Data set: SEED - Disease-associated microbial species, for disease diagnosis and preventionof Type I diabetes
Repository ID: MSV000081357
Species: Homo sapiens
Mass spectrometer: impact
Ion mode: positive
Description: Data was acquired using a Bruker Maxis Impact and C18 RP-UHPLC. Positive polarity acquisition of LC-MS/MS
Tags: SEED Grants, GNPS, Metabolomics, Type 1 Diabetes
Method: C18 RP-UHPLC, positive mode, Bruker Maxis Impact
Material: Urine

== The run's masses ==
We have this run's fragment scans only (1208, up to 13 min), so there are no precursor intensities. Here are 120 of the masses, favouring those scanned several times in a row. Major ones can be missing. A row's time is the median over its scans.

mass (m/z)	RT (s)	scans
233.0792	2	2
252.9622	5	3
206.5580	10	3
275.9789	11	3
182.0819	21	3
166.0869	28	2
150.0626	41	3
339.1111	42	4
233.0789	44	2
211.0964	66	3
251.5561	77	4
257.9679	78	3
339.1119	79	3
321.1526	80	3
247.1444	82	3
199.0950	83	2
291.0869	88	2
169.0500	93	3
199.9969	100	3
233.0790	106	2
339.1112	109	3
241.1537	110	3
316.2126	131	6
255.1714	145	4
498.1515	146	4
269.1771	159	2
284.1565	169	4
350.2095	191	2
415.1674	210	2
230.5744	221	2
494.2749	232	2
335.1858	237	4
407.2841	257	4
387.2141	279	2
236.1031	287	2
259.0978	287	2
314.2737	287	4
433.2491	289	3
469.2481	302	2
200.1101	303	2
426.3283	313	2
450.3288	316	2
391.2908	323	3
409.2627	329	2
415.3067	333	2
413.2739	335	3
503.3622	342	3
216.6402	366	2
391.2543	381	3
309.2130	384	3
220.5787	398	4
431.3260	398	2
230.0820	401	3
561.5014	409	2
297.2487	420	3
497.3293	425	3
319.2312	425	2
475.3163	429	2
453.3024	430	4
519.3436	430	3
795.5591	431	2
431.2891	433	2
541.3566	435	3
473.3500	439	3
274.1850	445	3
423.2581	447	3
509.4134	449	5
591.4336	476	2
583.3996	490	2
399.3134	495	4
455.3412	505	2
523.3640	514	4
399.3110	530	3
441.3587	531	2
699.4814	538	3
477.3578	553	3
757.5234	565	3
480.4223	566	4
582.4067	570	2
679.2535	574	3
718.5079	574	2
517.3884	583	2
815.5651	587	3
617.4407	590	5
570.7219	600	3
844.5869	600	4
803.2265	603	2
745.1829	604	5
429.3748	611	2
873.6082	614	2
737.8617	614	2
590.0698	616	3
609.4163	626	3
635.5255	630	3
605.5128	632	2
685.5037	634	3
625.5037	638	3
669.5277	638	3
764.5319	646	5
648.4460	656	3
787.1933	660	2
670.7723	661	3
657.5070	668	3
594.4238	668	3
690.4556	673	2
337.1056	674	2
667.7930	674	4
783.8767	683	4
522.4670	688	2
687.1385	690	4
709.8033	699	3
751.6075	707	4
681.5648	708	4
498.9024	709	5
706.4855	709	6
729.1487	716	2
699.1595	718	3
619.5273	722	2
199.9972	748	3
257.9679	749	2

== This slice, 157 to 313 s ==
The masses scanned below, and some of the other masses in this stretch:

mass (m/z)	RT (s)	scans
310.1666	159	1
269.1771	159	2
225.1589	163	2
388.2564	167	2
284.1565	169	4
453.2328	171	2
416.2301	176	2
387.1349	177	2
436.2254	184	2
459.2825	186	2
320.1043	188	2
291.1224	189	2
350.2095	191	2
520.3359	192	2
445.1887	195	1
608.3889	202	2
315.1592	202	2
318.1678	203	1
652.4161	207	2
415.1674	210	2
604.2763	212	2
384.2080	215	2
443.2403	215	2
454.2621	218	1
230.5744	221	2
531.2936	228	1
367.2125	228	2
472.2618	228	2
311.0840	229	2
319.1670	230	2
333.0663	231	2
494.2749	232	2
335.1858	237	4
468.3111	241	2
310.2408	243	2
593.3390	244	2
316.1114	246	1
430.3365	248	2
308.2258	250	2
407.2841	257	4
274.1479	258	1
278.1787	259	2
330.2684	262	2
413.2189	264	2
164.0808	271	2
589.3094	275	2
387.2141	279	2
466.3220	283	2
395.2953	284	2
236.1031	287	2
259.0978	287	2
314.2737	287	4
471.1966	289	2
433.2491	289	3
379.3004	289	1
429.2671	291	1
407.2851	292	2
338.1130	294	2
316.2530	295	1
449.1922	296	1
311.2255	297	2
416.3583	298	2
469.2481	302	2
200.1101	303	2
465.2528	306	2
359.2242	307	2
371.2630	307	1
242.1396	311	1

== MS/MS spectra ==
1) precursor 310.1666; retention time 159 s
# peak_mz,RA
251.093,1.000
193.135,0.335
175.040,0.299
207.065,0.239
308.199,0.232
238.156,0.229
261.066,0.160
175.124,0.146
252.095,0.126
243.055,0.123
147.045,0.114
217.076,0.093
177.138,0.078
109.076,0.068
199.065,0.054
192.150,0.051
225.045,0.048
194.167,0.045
Tentative composition C16H24NO5+. Likely class: Cinnamic acids and derivatives.
Fragment ions: 251.093 = C13H15O5+ (C3H9N lost); 207.065 = C11H11O4+ (C5H13NO lost); 147.045 = C9H7O2+ (C7H17NO3 lost)

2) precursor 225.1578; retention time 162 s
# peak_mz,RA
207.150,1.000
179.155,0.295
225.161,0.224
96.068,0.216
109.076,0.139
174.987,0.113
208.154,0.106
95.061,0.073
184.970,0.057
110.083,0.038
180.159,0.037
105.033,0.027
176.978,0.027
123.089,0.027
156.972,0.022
C12H21N2O2+; most likely C12H20N2O2 as [M+H]+. No structure assigned. Likely class: Fatty Acyls.
Fragment ions: 225.161 = precursor; 207.150 = C12H19N2O+ (H2O lost); 179.155 = C11H19N2+ (CH2O2 lost); 109.076 = C6H9N2+ (C6H12O2 lost); 95.061 = C5H7N2+ (C7H14O2 lost)
Structure candidates for C12H20N2O2 [M+H]+, most likely first: 8-(1-methylimidazol-2-yl)octanoic acid, Cn1ccnc1CCCCCCCC(=O)O: 50%; other: 50%

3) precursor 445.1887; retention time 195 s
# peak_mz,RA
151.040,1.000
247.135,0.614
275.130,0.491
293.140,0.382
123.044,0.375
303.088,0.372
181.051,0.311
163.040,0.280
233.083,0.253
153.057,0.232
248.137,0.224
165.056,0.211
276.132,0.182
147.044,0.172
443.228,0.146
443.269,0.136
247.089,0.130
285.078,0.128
Composition C24H29O8+; not identified further. A better scan would help confirm this.
Fragment ions: 303.088 = C16H15O6+ (C8H14O2 lost); 293.140 = C16H21O5+ (C8H8O3 lost); 285.078 = C16H13O5+ (C8H16O3 lost); 275.130 = C16H19O4+ (C8H10O4 lost); 247.135 = C15H19O3+ (C9H10O5 lost); 233.083 = C13H13O4+; 181.051 = C9H9O4+; 165.056 = C9H9O3+; 163.040 = C9H7O3+; 151.040 = C8H7O3+; 147.044 = C9H7O2+; 123.044 = C7H7O2+

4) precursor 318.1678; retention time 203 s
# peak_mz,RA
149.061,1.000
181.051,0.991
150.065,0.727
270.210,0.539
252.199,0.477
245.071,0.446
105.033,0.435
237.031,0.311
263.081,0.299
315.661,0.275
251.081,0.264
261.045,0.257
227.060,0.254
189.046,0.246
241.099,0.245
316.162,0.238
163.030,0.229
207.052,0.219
Unknown.

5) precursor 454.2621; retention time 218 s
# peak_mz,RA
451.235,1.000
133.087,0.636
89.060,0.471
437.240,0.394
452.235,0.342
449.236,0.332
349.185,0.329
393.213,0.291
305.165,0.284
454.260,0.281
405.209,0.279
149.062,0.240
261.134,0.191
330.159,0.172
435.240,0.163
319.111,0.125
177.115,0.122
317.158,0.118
Fragments with one fitting formula: 89.060 C4H9O2+. Often a marker: 89.060 (polyethylene glycol unit); isomers are possible. Formula candidates: C24H40NO5S+, score 0.47.

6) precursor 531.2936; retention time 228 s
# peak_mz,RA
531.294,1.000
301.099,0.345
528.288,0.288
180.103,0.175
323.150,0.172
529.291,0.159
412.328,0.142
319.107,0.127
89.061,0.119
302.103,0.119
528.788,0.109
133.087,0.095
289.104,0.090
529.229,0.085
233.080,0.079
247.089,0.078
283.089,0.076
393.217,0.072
Fragments with one fitting formula: 89.061 C4H9O2+. Often a marker: 89.061 (polyethylene glycol unit); isomers are possible.

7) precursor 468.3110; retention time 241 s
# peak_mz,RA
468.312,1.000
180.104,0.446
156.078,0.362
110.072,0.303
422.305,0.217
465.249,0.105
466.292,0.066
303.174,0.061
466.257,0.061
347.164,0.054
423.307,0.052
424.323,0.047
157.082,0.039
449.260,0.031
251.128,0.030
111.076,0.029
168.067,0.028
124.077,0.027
Tentative composition C24H42N3O6+.
Fragment ions: 468.312 = precursor; 422.305 = C23H40N3O4+ (CH2O2 lost); 251.128 = C14H19O4+; 180.104 = C10H14NO2+; 168.067 = C8H10NO3+; 124.077 = C7H10NO+; 110.072 = C5H8N3+

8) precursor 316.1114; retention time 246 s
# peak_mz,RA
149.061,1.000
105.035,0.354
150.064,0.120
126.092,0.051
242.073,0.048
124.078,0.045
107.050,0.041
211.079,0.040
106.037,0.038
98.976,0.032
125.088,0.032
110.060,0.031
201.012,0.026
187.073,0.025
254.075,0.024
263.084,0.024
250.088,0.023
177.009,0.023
Tentative composition C19H16FNNaO+. Another ion of the same compound would help confirm this.
Fragment ions: 126.092 = C7H12NO+ (C12H4FNa lost); 107.050 = C7H7O+; 105.035 = C7H5O+

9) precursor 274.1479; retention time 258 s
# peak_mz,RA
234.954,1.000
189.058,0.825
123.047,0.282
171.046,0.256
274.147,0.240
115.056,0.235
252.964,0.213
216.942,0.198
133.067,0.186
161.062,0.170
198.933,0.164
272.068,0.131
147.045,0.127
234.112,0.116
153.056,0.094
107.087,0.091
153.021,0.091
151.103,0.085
Fragments with one fitting formula: 107.087 C8H11+.

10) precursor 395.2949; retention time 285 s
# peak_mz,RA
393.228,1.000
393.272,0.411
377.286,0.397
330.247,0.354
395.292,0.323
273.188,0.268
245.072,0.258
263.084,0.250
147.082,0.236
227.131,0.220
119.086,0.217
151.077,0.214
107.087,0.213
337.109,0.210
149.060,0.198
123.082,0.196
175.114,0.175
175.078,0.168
Losses from the precursor: H2O to 377.286. Fragments with one fitting formula: 107.087 C8H11+.

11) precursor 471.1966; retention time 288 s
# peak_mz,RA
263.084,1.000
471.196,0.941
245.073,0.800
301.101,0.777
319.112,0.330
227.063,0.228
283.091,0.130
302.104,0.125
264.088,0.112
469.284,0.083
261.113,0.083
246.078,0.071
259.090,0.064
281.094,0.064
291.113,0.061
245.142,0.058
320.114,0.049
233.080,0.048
Formula candidates: C25H31N2O5S+, score 0.17.

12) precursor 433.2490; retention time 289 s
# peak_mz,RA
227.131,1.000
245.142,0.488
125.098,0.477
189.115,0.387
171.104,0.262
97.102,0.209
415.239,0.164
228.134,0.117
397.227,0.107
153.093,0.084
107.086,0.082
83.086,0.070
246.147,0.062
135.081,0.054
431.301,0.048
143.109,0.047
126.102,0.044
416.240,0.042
Tentative composition C21H37O9+. A better scan would help confirm this. Some main peaks are unassigned, so the spectrum may be mixed.

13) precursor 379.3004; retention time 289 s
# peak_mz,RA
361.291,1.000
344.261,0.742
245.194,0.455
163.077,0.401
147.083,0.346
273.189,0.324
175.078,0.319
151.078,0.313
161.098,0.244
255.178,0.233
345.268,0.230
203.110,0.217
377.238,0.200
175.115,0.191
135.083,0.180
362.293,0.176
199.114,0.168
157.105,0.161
Tentative composition C22H39N2O3+.

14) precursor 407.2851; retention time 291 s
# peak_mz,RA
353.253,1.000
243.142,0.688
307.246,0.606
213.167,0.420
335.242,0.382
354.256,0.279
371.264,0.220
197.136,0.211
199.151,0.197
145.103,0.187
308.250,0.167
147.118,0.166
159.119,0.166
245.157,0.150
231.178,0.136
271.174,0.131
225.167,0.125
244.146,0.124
Losses from the precursor: 2 H2O to 371.264, 3 H2O to 353.253.

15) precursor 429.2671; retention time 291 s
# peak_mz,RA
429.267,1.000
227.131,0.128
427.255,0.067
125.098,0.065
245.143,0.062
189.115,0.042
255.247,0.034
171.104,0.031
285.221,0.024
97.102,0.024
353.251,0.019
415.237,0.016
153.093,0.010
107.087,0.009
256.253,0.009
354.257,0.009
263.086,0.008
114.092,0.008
Fragments with one fitting formula: 107.087 C8H11+, 97.102 C7H13+.

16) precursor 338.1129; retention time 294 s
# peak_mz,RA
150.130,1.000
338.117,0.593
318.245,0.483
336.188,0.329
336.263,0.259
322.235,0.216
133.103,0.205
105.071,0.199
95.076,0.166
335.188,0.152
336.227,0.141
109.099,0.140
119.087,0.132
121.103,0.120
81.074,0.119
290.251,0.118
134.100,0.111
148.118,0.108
Fragments with one fitting formula: 121.103 C9H13+.

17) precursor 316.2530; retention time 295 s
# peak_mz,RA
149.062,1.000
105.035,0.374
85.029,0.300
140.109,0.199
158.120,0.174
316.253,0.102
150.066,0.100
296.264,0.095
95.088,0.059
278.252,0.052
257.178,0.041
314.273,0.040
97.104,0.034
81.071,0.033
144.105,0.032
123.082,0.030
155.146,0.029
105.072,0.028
Fragments with one fitting formula: 140.109 C8H14NO+, 85.029 C4H5O2+.

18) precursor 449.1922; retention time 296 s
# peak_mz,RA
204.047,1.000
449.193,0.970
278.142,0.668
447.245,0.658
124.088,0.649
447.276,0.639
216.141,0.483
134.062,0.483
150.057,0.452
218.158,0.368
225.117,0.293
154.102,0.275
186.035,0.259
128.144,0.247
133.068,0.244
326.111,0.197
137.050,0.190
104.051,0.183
Fragments with one fitting formula: 128.144 C8H18N+.

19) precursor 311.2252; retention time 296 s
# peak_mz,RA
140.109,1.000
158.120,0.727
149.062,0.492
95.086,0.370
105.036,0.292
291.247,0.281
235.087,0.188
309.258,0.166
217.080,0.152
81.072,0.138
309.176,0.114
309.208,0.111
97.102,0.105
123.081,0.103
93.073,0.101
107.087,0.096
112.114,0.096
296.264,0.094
Composition C18H31O4+; not identified further. A better scan would help confirm this. Some main peaks are unassigned, so the spectrum may be mixed.

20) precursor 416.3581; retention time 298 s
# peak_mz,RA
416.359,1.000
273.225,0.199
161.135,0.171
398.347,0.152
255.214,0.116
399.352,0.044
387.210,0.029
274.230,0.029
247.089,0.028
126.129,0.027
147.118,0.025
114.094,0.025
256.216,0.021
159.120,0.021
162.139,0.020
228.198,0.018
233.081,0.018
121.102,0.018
Losses from the precursor: H2O to 398.347. Fragments with one fitting formula: 126.129 C8H16N+, 121.102 C9H13+.

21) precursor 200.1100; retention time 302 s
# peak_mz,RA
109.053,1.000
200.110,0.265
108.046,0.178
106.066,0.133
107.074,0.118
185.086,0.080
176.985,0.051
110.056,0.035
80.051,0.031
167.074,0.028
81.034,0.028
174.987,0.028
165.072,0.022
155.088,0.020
Tentatively 3-(4-methylanilino)phenol, Cc1ccc(Nc2cccc(O)c2)cc1 or a related isomer (C13H13NO, [M+H]+). Likely class: Benzene and substituted derivatives.
Fragment ions: 108.046 = C6H6NO+ (C7H8 lost); 106.066 = C7H8N+ (C6H6O lost)

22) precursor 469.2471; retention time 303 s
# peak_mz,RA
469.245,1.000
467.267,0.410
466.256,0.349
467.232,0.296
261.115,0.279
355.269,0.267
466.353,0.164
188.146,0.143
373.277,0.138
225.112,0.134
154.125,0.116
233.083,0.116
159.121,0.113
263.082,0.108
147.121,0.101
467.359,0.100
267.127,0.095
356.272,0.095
Unassigned.

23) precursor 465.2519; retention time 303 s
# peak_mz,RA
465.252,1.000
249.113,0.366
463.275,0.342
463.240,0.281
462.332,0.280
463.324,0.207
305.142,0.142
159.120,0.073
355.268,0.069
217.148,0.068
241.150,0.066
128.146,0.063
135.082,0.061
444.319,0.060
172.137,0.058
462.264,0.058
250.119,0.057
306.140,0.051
Unknown.

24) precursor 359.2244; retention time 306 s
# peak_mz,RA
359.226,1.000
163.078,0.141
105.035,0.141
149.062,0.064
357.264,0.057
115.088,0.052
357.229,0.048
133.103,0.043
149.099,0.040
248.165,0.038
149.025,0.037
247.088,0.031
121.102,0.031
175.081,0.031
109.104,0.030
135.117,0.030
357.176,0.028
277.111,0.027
Fragments with one fitting formula: 121.102 C9H13+, 115.088 C5H11N2O+.

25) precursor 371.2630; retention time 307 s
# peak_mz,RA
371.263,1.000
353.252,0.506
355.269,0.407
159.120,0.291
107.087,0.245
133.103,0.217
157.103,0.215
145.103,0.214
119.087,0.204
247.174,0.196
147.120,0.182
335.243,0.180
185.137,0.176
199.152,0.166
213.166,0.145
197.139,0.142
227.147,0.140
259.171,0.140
Composition C24H35O3+; not identified further. A better scan would help confirm this.

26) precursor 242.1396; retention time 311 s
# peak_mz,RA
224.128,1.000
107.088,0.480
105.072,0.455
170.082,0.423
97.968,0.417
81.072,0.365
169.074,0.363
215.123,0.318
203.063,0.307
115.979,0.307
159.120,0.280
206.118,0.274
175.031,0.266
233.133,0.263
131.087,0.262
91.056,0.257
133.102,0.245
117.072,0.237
Losses from the precursor: H2O to 224.128, 2 H2O to 206.118. Fragments with one fitting formula: 81.072 C6H9+.

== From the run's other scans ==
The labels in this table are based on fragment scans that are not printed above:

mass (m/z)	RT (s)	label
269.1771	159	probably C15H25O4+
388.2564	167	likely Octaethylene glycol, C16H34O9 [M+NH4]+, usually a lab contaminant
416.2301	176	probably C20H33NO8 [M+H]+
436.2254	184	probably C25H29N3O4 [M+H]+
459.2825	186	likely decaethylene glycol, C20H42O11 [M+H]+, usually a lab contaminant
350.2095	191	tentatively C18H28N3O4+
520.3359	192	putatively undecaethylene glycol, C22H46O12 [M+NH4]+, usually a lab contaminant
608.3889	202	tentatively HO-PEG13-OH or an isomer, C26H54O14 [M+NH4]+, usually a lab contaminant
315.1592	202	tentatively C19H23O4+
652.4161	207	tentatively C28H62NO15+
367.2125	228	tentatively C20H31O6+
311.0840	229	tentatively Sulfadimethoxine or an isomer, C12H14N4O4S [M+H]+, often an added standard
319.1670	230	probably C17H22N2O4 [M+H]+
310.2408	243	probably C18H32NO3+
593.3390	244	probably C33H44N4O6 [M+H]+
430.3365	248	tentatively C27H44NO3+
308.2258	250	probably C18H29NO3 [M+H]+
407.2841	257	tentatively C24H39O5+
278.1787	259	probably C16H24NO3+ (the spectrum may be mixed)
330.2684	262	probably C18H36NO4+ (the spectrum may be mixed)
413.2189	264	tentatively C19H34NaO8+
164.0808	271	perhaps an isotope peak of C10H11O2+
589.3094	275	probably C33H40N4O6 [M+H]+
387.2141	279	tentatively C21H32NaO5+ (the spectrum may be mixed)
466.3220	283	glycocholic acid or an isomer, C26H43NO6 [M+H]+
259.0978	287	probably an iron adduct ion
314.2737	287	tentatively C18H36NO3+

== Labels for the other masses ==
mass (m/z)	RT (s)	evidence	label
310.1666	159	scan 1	tentatively C16H24NO5+
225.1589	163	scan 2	probably C12H20N2O2 [M+H]+
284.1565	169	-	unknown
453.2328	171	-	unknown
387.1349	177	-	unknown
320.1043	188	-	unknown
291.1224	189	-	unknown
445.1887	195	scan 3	probably C24H29O8+
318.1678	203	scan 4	unknown
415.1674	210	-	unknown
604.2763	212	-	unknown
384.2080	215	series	likely an ethoxylated polymer, in a series 44.026 Da apart in neutral mass
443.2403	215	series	likely an ethoxylated polymer, in a series 44.026 Da apart in neutral mass
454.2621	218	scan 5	unknown
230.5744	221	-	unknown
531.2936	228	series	likely an ethoxylated polymer, in a series 44.026 Da apart in neutral mass
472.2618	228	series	likely an ethoxylated polymer, in a series 44.026 Da apart in neutral mass
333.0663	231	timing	probably [M+Na]+ of the molecule that gives 311.0840 (tentatively Sulfadimethoxine or an isomer), often an added standard
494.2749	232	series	likely an ethoxylated polymer, in a series 44.026 Da apart in neutral mass
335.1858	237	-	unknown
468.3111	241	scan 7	tentatively C24H42N3O6+
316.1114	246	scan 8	tentatively C19H16FNNaO+
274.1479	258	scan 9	unknown
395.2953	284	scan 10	unknown
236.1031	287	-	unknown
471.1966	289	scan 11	unknown
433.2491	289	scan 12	tentatively C21H37O9+ (the spectrum may be mixed)
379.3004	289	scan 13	tentatively C22H39N2O3+
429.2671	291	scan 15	unknown
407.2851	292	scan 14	unknown
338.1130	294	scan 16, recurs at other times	unknown (perhaps background, or a peak's tail)
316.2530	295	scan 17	unknown
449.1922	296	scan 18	unknown
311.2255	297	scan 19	probably C18H31O4+ (the spectrum may be mixed)
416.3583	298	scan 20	unknown
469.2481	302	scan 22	unknown
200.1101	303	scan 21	tentatively 3-(4-methylanilino)phenol or an isomer, C13H13NO [M+H]+
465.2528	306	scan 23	unknown
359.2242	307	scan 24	unknown
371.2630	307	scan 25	probably C24H35O3+
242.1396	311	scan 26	unknown

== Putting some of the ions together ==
- At 229 s, 2 masses probably come from one molecule, tentatively Sulfadimethoxine or an isomer (C12H14N4O4S), often an added standard: 311.0840 [M+H]+ and 333.0663 [M+Na]+.